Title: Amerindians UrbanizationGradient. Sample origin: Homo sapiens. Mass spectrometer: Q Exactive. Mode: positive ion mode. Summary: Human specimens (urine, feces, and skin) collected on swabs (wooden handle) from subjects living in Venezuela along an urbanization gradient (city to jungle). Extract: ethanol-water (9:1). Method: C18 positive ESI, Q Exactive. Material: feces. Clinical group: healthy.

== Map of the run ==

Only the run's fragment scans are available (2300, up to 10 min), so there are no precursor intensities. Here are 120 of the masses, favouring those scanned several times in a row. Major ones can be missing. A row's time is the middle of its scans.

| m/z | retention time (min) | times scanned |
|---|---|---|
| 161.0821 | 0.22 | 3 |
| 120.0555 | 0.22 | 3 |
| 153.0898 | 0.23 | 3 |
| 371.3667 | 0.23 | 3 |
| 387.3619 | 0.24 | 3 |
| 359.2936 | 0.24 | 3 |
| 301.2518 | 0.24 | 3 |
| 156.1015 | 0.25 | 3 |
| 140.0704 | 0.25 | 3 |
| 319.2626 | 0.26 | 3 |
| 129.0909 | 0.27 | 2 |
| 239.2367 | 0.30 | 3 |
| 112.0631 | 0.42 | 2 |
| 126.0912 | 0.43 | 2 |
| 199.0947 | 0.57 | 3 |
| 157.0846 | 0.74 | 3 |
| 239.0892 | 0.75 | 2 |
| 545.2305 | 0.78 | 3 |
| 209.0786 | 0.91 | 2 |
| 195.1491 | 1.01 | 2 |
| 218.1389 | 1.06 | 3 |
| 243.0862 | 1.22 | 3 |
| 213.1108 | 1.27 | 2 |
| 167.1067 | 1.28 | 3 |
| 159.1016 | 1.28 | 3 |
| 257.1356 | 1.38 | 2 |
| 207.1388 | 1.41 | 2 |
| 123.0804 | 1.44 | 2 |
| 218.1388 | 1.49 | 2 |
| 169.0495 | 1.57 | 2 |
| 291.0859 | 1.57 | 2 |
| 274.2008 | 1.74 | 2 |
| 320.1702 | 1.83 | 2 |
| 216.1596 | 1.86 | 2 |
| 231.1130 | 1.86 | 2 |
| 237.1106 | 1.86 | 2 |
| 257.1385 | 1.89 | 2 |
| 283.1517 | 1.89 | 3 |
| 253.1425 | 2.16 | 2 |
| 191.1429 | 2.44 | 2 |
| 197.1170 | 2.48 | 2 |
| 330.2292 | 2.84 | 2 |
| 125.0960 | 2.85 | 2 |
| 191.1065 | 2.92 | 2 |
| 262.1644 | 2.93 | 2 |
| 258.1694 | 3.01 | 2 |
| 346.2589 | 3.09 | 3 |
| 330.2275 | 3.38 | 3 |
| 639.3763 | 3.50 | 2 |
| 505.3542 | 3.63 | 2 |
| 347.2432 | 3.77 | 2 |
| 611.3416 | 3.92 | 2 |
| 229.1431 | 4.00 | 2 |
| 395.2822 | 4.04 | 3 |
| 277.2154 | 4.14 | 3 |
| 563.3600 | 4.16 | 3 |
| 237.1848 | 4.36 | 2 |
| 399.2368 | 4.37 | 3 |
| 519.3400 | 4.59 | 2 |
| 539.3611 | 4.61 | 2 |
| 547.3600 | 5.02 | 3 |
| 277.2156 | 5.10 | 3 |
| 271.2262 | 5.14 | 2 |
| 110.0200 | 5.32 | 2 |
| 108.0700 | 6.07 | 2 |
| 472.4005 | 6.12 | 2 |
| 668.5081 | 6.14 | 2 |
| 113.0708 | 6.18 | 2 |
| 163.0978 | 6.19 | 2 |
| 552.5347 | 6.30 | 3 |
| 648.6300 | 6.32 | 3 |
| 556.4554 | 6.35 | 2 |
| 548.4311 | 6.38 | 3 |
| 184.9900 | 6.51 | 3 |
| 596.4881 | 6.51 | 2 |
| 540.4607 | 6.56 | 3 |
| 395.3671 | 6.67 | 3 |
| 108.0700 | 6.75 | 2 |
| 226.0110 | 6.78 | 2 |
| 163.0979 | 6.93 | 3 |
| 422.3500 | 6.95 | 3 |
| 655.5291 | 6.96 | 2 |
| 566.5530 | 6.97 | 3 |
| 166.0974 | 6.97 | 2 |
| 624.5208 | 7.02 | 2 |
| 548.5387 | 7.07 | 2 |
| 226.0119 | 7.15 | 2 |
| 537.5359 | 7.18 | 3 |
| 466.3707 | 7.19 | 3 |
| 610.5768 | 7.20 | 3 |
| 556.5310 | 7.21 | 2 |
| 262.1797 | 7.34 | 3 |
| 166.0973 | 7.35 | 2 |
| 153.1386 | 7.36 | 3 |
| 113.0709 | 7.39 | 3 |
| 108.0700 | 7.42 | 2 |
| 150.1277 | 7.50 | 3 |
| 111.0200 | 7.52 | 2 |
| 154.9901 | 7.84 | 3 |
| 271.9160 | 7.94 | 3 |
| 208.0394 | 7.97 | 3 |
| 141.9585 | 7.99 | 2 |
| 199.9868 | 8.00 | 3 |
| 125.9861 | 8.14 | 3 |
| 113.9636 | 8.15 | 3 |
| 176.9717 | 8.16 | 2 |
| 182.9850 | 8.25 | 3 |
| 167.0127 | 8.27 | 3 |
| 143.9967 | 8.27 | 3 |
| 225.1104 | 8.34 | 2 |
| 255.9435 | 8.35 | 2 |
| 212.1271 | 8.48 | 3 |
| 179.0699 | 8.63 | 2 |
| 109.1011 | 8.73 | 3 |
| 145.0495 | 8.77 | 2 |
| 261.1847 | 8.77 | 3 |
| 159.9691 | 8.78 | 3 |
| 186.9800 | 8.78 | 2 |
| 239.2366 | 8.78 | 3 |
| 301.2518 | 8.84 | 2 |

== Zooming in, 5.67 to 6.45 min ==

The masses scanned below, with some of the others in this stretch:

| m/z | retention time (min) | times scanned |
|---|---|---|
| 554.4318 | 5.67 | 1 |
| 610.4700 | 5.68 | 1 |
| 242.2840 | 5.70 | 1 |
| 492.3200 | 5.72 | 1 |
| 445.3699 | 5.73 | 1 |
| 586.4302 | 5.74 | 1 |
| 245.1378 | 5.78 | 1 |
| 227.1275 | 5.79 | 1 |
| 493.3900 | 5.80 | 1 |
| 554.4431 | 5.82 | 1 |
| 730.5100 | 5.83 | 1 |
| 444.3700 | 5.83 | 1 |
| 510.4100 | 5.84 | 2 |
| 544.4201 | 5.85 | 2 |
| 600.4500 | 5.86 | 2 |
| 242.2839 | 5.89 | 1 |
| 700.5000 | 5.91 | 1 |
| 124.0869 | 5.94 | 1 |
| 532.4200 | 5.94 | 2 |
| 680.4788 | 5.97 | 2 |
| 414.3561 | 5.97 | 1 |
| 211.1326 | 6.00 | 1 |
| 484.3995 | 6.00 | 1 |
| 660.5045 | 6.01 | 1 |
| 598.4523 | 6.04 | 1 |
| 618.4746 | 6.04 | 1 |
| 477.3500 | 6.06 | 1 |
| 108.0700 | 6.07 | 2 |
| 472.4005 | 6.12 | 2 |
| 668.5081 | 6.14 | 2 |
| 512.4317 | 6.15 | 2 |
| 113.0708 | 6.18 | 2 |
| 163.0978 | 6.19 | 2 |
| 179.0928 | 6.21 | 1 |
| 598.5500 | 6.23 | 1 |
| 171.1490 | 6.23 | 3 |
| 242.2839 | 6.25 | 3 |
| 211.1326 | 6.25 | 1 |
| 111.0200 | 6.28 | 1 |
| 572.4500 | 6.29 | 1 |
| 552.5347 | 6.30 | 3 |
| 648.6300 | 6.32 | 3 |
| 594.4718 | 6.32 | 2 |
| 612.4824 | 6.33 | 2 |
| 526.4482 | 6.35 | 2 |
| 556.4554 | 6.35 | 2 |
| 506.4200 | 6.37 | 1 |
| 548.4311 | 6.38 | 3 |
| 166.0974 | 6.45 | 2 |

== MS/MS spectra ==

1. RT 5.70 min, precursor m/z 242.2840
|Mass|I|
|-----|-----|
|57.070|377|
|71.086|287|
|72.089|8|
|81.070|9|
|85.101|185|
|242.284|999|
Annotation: Ion formula C16H36N+; adduct and structure open. Likely class: Organonitrogen compounds. Possibly formed in the source.
Annotated peaks:
- 242.284 = C16H36N+ (precursor)
- 85.101 = C6H13+ (loss of C10H23N)
- 71.086 = C5H11+ (loss of C11H25N)
- 57.070 = C4H9+ (loss of C12H27N)

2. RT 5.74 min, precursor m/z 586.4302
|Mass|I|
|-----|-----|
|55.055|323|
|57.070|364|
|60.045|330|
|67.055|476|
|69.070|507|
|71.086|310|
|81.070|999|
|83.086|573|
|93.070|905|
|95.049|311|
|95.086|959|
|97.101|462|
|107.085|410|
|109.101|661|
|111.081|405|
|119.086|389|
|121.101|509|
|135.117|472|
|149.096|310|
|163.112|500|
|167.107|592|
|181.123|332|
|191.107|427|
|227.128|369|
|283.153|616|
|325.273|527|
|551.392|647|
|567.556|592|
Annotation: Ion formula C32H60NO8+; adduct and structure open.
Annotated peaks:
- 551.392 = C32H55O7+ (loss of H2O + NH3)
- 325.273 = C20H37O3+
- 283.153 = C15H23O5+
- 227.128 = C12H19O4+
- 191.107 = C12H15O2+
- 181.123 = C11H17O2+
- 167.107 = C10H15O2+
- 163.112 = C11H15O+
- 149.096 = C10H13O+
- 135.117 = C10H15+
- 119.086 = C9H11+
- 111.081 = C7H11O+
- 109.101 = C8H13+
- 107.085 = C8H11+
- 97.101 = C7H13+
- 95.086 = C7H11+
- 95.049 = C6H7O+
- 93.070 = C7H9+
- 83.086 = C6H11+
- 81.070 = C6H9+
- 71.086 = C5H11+
- 69.070 = C5H9+
- 67.055 = C5H7+
- 57.070 = C4H9+
- 55.055 = C4H7+

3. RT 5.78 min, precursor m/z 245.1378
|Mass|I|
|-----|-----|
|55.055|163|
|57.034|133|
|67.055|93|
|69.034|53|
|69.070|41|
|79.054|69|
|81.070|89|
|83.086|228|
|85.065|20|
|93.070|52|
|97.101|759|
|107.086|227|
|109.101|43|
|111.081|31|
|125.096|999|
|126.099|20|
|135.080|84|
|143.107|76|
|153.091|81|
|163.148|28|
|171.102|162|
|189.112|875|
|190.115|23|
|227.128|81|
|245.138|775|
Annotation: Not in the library, but it fragments like Diethyl 2-methyl-3-oxosuccinate (CCOC(=O)C(=O)C(C)C(=O)OCC) offset by +42.0470 = +C3H6. 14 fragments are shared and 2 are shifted. So [M+H]+ of C12H20O5. The scaffold is a hypothesis.
Annotated peaks:
- 245.138 = C12H21O5+ (precursor)
- 189.112 = C9H17O4+ (loss of C3H4O)
- 171.102 = C9H15O3+ (loss of C3H6O2)
- 153.091 = C9H13O2+ (loss of C3H8O3)
- 135.080 = C9H11O+
- 111.081 = C7H11O+ (loss of C5H10O4)
- 109.101 = C8H13+ (loss of C4H8O5)
- 107.086 = C8H11+ (loss of C4H10O5)
- 97.101 = C7H13+ (loss of C5H8O5)
- 93.070 = C7H9+ (loss of C5H12O5)
- 83.086 = C6H11+ (loss of C6H10O5)
- 81.070 = C6H9+ (loss of C6H12O5)
- 79.054 = C6H7+ (loss of C6H14O5)
- 69.070 = C5H9+ (loss of C7H12O5)
- 69.034 = C4H5O+ (loss of C8H16O4)
- 67.055 = C5H7+ (loss of C7H14O5)
- 57.034 = C3H5O+ (loss of C9H16O4)
- 55.055 = C4H7+ (loss of C8H14O5)

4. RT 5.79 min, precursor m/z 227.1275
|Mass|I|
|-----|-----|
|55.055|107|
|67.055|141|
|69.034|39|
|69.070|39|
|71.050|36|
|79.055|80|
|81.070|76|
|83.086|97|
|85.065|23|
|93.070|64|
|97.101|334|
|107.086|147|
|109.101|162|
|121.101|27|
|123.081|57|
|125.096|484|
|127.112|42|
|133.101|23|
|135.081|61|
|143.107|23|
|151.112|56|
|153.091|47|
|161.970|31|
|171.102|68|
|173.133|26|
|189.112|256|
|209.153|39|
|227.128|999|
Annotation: Ion formula C12H19O4+; adduct and structure open. Possibly formed in the source.
Annotated peaks:
- 227.128 = C12H19O4+ (precursor)
- 189.112 = C9H17O4+ (loss of C3H2)
- 171.102 = C9H15O3+ (loss of C3H4O)
- 153.091 = C9H13O2+ (loss of C3H6O2)
- 151.112 = C10H15O+ (loss of C2H4O3)
- 143.107 = C8H15O2+ (loss of C4H4O2)
- 135.081 = C9H11O+ (loss of C3H8O3)
- 127.112 = C8H15O+ (loss of C4H4O3)
- 109.101 = C8H13+ (loss of C4H6O4)
- 107.086 = C8H11+ (loss of C4H8O4)
- 97.101 = C7H13+ (loss of C5H6O4)
- 93.070 = C7H9+ (loss of C5H10O4)
- 85.065 = C5H9O+ (loss of C7H10O3)
- 83.086 = C6H11+ (loss of C6H8O4)
- 81.070 = C6H9+ (loss of C6H10O4)
- 79.055 = C6H7+ (loss of C6H12O4)
- 71.050 = C4H7O+ (loss of C8H12O3)
- 69.070 = C5H9+ (loss of C7H10O4)
- 69.034 = C4H5O+ (loss of C8H14O3)
- 67.055 = C5H7+ (loss of C7H12O4)
- 55.055 = C4H7+ (loss of C8H12O4)

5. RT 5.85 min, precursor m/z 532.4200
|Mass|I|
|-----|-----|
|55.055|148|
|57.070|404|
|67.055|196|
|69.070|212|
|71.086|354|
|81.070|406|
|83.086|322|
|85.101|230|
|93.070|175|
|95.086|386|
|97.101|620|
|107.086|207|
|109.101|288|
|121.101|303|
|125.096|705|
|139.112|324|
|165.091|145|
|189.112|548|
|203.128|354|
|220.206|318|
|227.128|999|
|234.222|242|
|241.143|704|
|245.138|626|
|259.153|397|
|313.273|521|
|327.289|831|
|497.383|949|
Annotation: Ion formula C29H58NO7+; adduct and structure open. Likely class: Glycerolipids.
Annotated peaks:
- 497.383 = C29H53O6+ (loss of H2O + NH3)
- 327.289 = C20H39O3+
- 313.273 = C19H37O3+
- 259.153 = C13H23O5+
- 245.138 = C12H21O5+
- 241.143 = C13H21O4+
- 234.222 = C16H28N+
- 227.128 = C12H19O4+
- 220.206 = C15H26N+
- 203.128 = C10H19O4+
- 189.112 = C9H17O4+
- 165.091 = C10H13O2+
- 139.112 = C9H15O+
- 109.101 = C8H13+
- 107.086 = C8H11+
- 97.101 = C7H13+
- 95.086 = C7H11+
- 93.070 = C7H9+
- 85.101 = C6H13+
- 83.086 = C6H11+
- 81.070 = C6H9+
- 71.086 = C5H11+
- 69.070 = C5H9+
- 67.055 = C5H7+
- 57.070 = C4H9+
- 55.055 = C4H7+

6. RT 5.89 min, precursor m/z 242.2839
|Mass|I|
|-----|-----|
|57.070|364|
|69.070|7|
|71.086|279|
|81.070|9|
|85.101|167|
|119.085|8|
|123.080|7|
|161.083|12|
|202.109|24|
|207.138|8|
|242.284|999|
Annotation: Ion formula C16H36N+; adduct and structure open. Likely class: Organonitrogen compounds.
Annotated peaks:
- 242.284 = C16H36N+ (precursor)
- 85.101 = C6H13+ (loss of C10H23N)
- 71.086 = C5H11+ (loss of C11H25N)
- 57.070 = C4H9+ (loss of C12H27N)

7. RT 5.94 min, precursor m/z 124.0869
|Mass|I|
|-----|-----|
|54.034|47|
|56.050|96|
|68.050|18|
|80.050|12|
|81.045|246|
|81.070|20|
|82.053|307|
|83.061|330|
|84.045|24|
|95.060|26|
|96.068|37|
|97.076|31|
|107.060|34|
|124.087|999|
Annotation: Ion formula C6H10N3+; adduct and structure open.
Annotated peaks:
- 124.087 = C6H10N3+ (precursor)
- 107.060 = C6H7N2+ (loss of NH3)
- 97.076 = C5H9N2+ (loss of HCN)
- 95.060 = C5H7N2+ (loss of CH3N)
- 83.061 = C4H7N2+ (loss of C2H3N)
- 81.045 = C4H5N2+ (loss of C2H5N)
- 68.050 = C4H6N+ (loss of C2H4N2)
- 56.050 = C3H6N+ (loss of C3H4N2)
- 54.034 = C3H4N+ (loss of C3H6N2)

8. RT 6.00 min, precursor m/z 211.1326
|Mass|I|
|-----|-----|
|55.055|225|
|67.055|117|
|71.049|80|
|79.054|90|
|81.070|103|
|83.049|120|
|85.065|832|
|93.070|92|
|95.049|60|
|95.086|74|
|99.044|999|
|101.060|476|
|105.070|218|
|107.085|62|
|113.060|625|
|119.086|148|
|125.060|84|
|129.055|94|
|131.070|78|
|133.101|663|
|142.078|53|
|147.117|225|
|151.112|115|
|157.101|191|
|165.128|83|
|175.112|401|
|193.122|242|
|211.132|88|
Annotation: Ion formula C12H19O3+; adduct and structure open.
Annotated peaks:
- 211.132 = C12H19O3+ (precursor)
- 193.122 = C12H17O2+ (loss of H2O)
- 175.112 = C12H15O+ (loss of 2 H2O)
- 165.128 = C11H17O+ (loss of CH2O2)
- 157.101 = C12H13+ (loss of 3 H2O)
- 151.112 = C10H15O+ (loss of C2H4O2)
- 147.117 = C11H15+ (loss of CH2O2 + H2O)
- 131.070 = C6H11O3+ (loss of C6H8)
- 129.055 = C6H9O3+ (loss of C6H10)
- 125.060 = C7H9O2+ (loss of C5H10O)
- 119.086 = C9H11+ (loss of C3H8O3)
- 113.060 = C6H9O2+ (loss of C6H10O)
- 107.085 = C8H11+ (loss of C4H8O3)
- 105.070 = C8H9+ (loss of C4H10O3)
- 101.060 = C5H9O2+ (loss of C7H10O)
- 99.044 = C5H7O2+ (loss of C7H12O)
- 95.086 = C7H11+ (loss of C5H8O3)
- 95.049 = C6H7O+ (loss of C6H12O2)
- 93.070 = C7H9+ (loss of C5H10O3)
- 85.065 = C5H9O+ (loss of C7H10O2)
- 83.049 = C5H7O+ (loss of C7H12O2)
- 81.070 = C6H9+ (loss of C6H10O3)
- 79.054 = C6H7+ (loss of C6H12O3)
- 71.049 = C4H7O+ (loss of C8H12O2)
- 67.055 = C5H7+ (loss of C7H12O3)
- 55.055 = C4H7+ (loss of C8H12O3)

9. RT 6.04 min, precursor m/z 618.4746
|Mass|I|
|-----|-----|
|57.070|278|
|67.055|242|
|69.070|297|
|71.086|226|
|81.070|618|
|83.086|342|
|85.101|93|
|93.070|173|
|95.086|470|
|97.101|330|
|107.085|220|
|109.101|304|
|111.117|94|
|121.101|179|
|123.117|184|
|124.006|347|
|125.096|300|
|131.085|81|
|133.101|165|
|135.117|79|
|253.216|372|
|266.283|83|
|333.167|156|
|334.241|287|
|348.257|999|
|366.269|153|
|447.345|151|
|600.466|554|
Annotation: Ion formula probably C34H68NO6S+.
Annotated peaks:
- 600.466 = C34H66NO5S+ (loss of H2O)
- 366.269 = C18H40NO4S+
- 348.257 = C18H38NO3S+
- 334.241 = C17H36NO3S+
- 266.283 = C18H36N+
- 253.216 = C16H29O2+
- 135.117 = C10H15+
- 131.085 = C10H11+
- 124.006 = C2H6NO3S+
- 123.117 = C9H15+
- 111.117 = C8H15+
- 109.101 = C8H13+
- 107.085 = C8H11+
- 97.101 = C7H13+
- 95.086 = C7H11+
- 93.070 = C7H9+
- 85.101 = C6H13+
- 83.086 = C6H11+
- 81.070 = C6H9+
- 71.086 = C5H11+
- 69.070 = C5H9+
- 67.055 = C5H7+
- 57.070 = C4H9+

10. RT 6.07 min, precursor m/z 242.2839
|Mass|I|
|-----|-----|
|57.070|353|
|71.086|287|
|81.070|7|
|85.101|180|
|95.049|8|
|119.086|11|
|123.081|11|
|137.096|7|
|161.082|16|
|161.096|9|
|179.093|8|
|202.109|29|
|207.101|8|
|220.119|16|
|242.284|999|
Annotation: Ion formula C16H36N+; adduct and structure open. Likely class: Organonitrogen compounds.
Annotated peaks:
- 242.284 = C16H36N+ (precursor)
- 85.101 = C6H13+ (loss of C10H23N)
- 71.086 = C5H11+ (loss of C11H25N)
- 57.070 = C4H9+ (loss of C12H27N)

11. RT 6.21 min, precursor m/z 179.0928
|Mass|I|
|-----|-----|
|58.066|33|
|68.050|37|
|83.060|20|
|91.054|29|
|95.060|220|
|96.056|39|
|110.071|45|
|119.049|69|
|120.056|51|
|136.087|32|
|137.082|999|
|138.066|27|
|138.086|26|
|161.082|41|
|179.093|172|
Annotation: Ion formula C8H11N4O+; adduct and structure open.
Annotated peaks:
- 179.093 = C8H11N4O+ (precursor)
- 161.082 = C8H9N4+ (loss of H2O)
- 137.082 = C6H9N4+ (loss of C2H2O)
- 120.056 = C6H6N3+ (loss of C2H5NO)
- 110.071 = C5H8N3+ (loss of C3H3NO)
- 95.060 = C5H7N2+ (loss of C3H4N2O)

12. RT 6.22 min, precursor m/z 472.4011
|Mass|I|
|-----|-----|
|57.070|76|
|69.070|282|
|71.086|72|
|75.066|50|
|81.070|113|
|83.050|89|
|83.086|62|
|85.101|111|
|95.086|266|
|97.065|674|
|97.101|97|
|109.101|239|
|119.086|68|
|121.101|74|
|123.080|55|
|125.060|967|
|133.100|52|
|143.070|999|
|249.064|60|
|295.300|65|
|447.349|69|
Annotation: Ion C27H54NO5+, likely [M+NH4]+ of C27H50O5; structure open. Likely class: Fatty Acyls.
Annotated peaks:
- 295.300 = C20H39O+ (loss of C7H15NO4)
- 143.070 = C7H11O3+
- 125.060 = C7H9O2+
- 119.086 = C9H11+
- 109.101 = C8H13+
- 97.101 = C7H13+
- 97.065 = C6H9O+
- 95.086 = C7H11+
- 85.101 = C6H13+
- 83.086 = C6H11+
- 83.050 = C5H7O+
- 81.070 = C6H9+
- 71.086 = C5H11+
- 69.070 = C5H9+
- 57.070 = C4H9+

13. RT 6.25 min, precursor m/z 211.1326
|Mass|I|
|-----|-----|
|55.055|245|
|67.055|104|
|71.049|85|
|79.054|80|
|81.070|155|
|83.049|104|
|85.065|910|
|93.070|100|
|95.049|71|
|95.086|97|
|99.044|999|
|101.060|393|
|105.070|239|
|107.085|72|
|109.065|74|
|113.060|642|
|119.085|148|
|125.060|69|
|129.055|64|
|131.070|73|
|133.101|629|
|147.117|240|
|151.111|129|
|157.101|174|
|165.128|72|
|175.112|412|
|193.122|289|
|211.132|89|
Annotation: Ion formula C12H19O3+; adduct and structure open.
Annotated peaks:
- 211.132 = C12H19O3+ (precursor)
- 193.122 = C12H17O2+ (loss of H2O)
- 175.112 = C12H15O+ (loss of 2 H2O)
- 165.128 = C11H17O+ (loss of CH2O2)
- 157.101 = C12H13+ (loss of 3 H2O)
- 151.111 = C10H15O+ (loss of C2H4O2)
- 147.117 = C11H15+ (loss of CH2O2 + H2O)
- 131.070 = C6H11O3+ (loss of C6H8)
- 129.055 = C6H9O3+ (loss of C6H10)
- 125.060 = C7H9O2+ (loss of C5H10O)
- 119.085 = C9H11+ (loss of C3H8O3)
- 113.060 = C6H9O2+ (loss of C6H10O)
- 109.065 = C7H9O+ (loss of C5H10O2)
- 107.085 = C8H11+ (loss of C4H8O3)
- 105.070 = C8H9+ (loss of C4H10O3)
- 101.060 = C5H9O2+ (loss of C7H10O)
- 99.044 = C5H7O2+ (loss of C7H12O)
- 95.086 = C7H11+ (loss of C5H8O3)
- 95.049 = C6H7O+ (loss of C6H12O2)
- 93.070 = C7H9+ (loss of C5H10O3)
- 85.065 = C5H9O+ (loss of C7H10O2)
- 83.049 = C5H7O+ (loss of C7H12O2)
- 81.070 = C6H9+ (loss of C6H10O3)
- 79.054 = C6H7+ (loss of C6H12O3)
- 71.049 = C4H7O+ (loss of C8H12O2)
- 67.055 = C5H7+ (loss of C7H12O3)
- 55.055 = C4H7+ (loss of C8H12O3)

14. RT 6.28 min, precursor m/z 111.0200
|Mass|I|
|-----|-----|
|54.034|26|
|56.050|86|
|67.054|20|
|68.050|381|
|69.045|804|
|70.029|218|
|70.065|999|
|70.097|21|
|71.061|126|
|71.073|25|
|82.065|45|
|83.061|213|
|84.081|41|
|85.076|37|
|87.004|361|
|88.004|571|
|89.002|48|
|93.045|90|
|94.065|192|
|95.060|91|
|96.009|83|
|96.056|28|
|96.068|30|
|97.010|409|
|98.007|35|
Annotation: No annotation.

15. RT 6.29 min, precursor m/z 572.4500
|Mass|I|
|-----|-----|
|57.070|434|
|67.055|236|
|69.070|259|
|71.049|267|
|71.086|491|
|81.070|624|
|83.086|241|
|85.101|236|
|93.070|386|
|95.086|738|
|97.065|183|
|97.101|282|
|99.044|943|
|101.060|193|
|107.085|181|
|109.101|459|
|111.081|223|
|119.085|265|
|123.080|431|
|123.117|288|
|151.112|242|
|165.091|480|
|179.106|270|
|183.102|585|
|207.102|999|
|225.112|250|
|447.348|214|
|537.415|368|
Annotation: Ion formula probably C32H62NO7+.
Annotated peaks:
- 537.415 = C32H57O6+ (loss of H2O + NH3)
- 225.112 = C12H17O4+
- 207.102 = C12H15O3+
- 183.102 = C10H15O3+
- 179.106 = C11H15O2+
- 165.091 = C10H13O2+
- 151.112 = C10H15O+
- 123.117 = C9H15+
- 119.085 = C9H11+
- 111.081 = C7H11O+
- 109.101 = C8H13+
- 107.085 = C8H11+
- 101.060 = C5H9O2+
- 99.044 = C5H7O2+
- 97.101 = C7H13+
- 97.065 = C6H9O+
- 95.086 = C7H11+
- 93.070 = C7H9+
- 85.101 = C6H13+
- 83.086 = C6H11+
- 81.070 = C6H9+
- 71.086 = C5H11+
- 71.049 = C4H7O+
- 69.070 = C5H9+
- 67.055 = C5H7+
- 57.070 = C4H9+

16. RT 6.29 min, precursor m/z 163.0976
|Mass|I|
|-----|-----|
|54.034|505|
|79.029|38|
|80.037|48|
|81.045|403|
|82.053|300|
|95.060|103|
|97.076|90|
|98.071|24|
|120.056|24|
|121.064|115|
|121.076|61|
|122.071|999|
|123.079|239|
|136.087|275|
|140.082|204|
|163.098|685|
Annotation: Ion formula C8H11N4+; adduct and structure open.
Annotated peaks:
- 163.098 = C8H11N4+ (precursor)
- 136.087 = C7H10N3+ (loss of HCN)
- 122.071 = C6H8N3+ (loss of C2H3N)
- 121.076 = C7H9N2+ (loss of CH2N2)
- 121.064 = C6H7N3+•
- 97.076 = C5H9N2+ (loss of C3H2N2)
- 95.060 = C5H7N2+ (loss of C3H4N2)
- 81.045 = C4H5N2+ (loss of C4H6N2)
- 54.034 = C3H4N+ (loss of C5H7N3)

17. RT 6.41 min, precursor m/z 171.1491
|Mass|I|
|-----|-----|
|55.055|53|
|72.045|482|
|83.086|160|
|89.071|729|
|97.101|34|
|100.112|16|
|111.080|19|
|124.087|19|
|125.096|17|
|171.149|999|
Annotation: Ion C9H19N2O+, likely [M+H]+ of C9H18N2O; structure open.
Annotated peaks:
- 171.149 = C9H19N2O+ (precursor)
- 97.101 = C7H13+ (loss of C2H6N2O)
- 89.071 = C3H9N2O+ (loss of C6H10)
- 83.086 = C6H11+ (loss of C3H8N2O)
- 72.045 = C3H6NO+ (loss of C6H13N)
- 55.055 = C4H7+ (loss of C5H12N2O)
Candidates for C9H18N2O [M+H]+, with the chance of each:
- 3-Cyclohexyl-1,1-dimethylurea, CN(C)C(=O)NC1CCCCC1 0.28
- not listed 0.72

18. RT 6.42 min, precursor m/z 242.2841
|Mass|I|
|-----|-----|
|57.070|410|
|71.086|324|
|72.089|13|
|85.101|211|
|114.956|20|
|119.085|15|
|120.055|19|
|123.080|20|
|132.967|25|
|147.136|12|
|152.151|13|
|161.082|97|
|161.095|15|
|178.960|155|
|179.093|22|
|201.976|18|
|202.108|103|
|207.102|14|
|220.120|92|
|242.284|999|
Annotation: Ion formula C16H36N+; adduct and structure open. Likely class: Organonitrogen compounds. Possibly formed in the source.
Annotated peaks:
- 242.284 = C16H36N+ (precursor)
- 85.101 = C6H13+ (loss of C10H23N)
- 71.086 = C5H11+ (loss of C11H25N)
- 57.070 = C4H9+ (loss of C12H27N)

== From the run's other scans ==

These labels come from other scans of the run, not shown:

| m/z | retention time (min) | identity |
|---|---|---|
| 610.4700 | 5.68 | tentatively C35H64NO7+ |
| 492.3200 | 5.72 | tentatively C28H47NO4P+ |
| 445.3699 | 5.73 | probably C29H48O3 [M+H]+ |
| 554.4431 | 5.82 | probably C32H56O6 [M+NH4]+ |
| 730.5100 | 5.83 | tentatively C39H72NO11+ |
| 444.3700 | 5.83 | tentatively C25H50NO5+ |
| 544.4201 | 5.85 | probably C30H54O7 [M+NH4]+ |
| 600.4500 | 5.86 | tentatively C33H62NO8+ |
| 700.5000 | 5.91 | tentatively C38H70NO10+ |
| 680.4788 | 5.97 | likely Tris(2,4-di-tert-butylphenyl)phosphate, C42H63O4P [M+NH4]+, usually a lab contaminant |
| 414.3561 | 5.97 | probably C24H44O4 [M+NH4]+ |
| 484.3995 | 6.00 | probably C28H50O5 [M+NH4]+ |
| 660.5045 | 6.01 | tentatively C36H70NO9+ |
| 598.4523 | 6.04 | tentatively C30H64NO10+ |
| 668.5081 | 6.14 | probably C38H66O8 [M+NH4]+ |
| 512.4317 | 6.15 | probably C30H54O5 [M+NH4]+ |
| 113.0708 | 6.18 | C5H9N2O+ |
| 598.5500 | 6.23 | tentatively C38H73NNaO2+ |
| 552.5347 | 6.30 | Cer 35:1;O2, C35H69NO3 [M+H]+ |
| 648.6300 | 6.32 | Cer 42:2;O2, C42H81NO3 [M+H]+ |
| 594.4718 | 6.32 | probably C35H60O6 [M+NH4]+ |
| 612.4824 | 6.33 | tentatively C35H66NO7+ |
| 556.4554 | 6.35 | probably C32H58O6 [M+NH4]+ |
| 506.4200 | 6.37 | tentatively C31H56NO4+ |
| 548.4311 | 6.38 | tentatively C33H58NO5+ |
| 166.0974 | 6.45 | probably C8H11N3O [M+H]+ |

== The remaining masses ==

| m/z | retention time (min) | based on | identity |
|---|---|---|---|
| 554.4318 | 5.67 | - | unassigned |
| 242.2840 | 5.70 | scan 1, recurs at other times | C16H36N+ (perhaps background, or a peak's tail) |
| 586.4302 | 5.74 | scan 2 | C32H60NO8+ |
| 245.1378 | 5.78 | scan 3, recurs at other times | probably C12H20O5 [M+H]+ (perhaps background, or a peak's tail) |
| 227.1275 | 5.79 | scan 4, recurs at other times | C12H19O4+ (perhaps background, or a peak's tail) |
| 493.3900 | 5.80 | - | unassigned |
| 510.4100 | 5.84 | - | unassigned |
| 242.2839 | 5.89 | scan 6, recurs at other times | C16H36N+ (perhaps background, or a peak's tail) |
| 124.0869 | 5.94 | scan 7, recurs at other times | C6H10N3+ (perhaps background, or a peak's tail) |
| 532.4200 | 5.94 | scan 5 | C29H58NO7+ |
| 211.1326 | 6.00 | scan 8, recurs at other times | C12H19O3+ (perhaps background, or a peak's tail) |
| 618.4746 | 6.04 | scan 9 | tentatively C34H68NO6S+ |
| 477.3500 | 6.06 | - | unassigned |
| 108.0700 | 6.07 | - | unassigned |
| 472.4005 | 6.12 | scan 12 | probably C27H50O5 [M+NH4]+ |
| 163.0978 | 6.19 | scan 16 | C8H11N4+ |
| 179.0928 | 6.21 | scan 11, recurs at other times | C8H11N4O+ (perhaps background, or a peak's tail) |
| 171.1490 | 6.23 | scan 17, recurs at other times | probably C9H18N2O [M+H]+ (perhaps background, or a peak's tail) |
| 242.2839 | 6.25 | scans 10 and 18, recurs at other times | C16H36N+ (perhaps background, or a peak's tail) |
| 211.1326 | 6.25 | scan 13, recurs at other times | C12H19O3+ (perhaps background, or a peak's tail) |
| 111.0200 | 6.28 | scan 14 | unassigned |
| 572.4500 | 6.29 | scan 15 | tentatively C32H62NO7+ |
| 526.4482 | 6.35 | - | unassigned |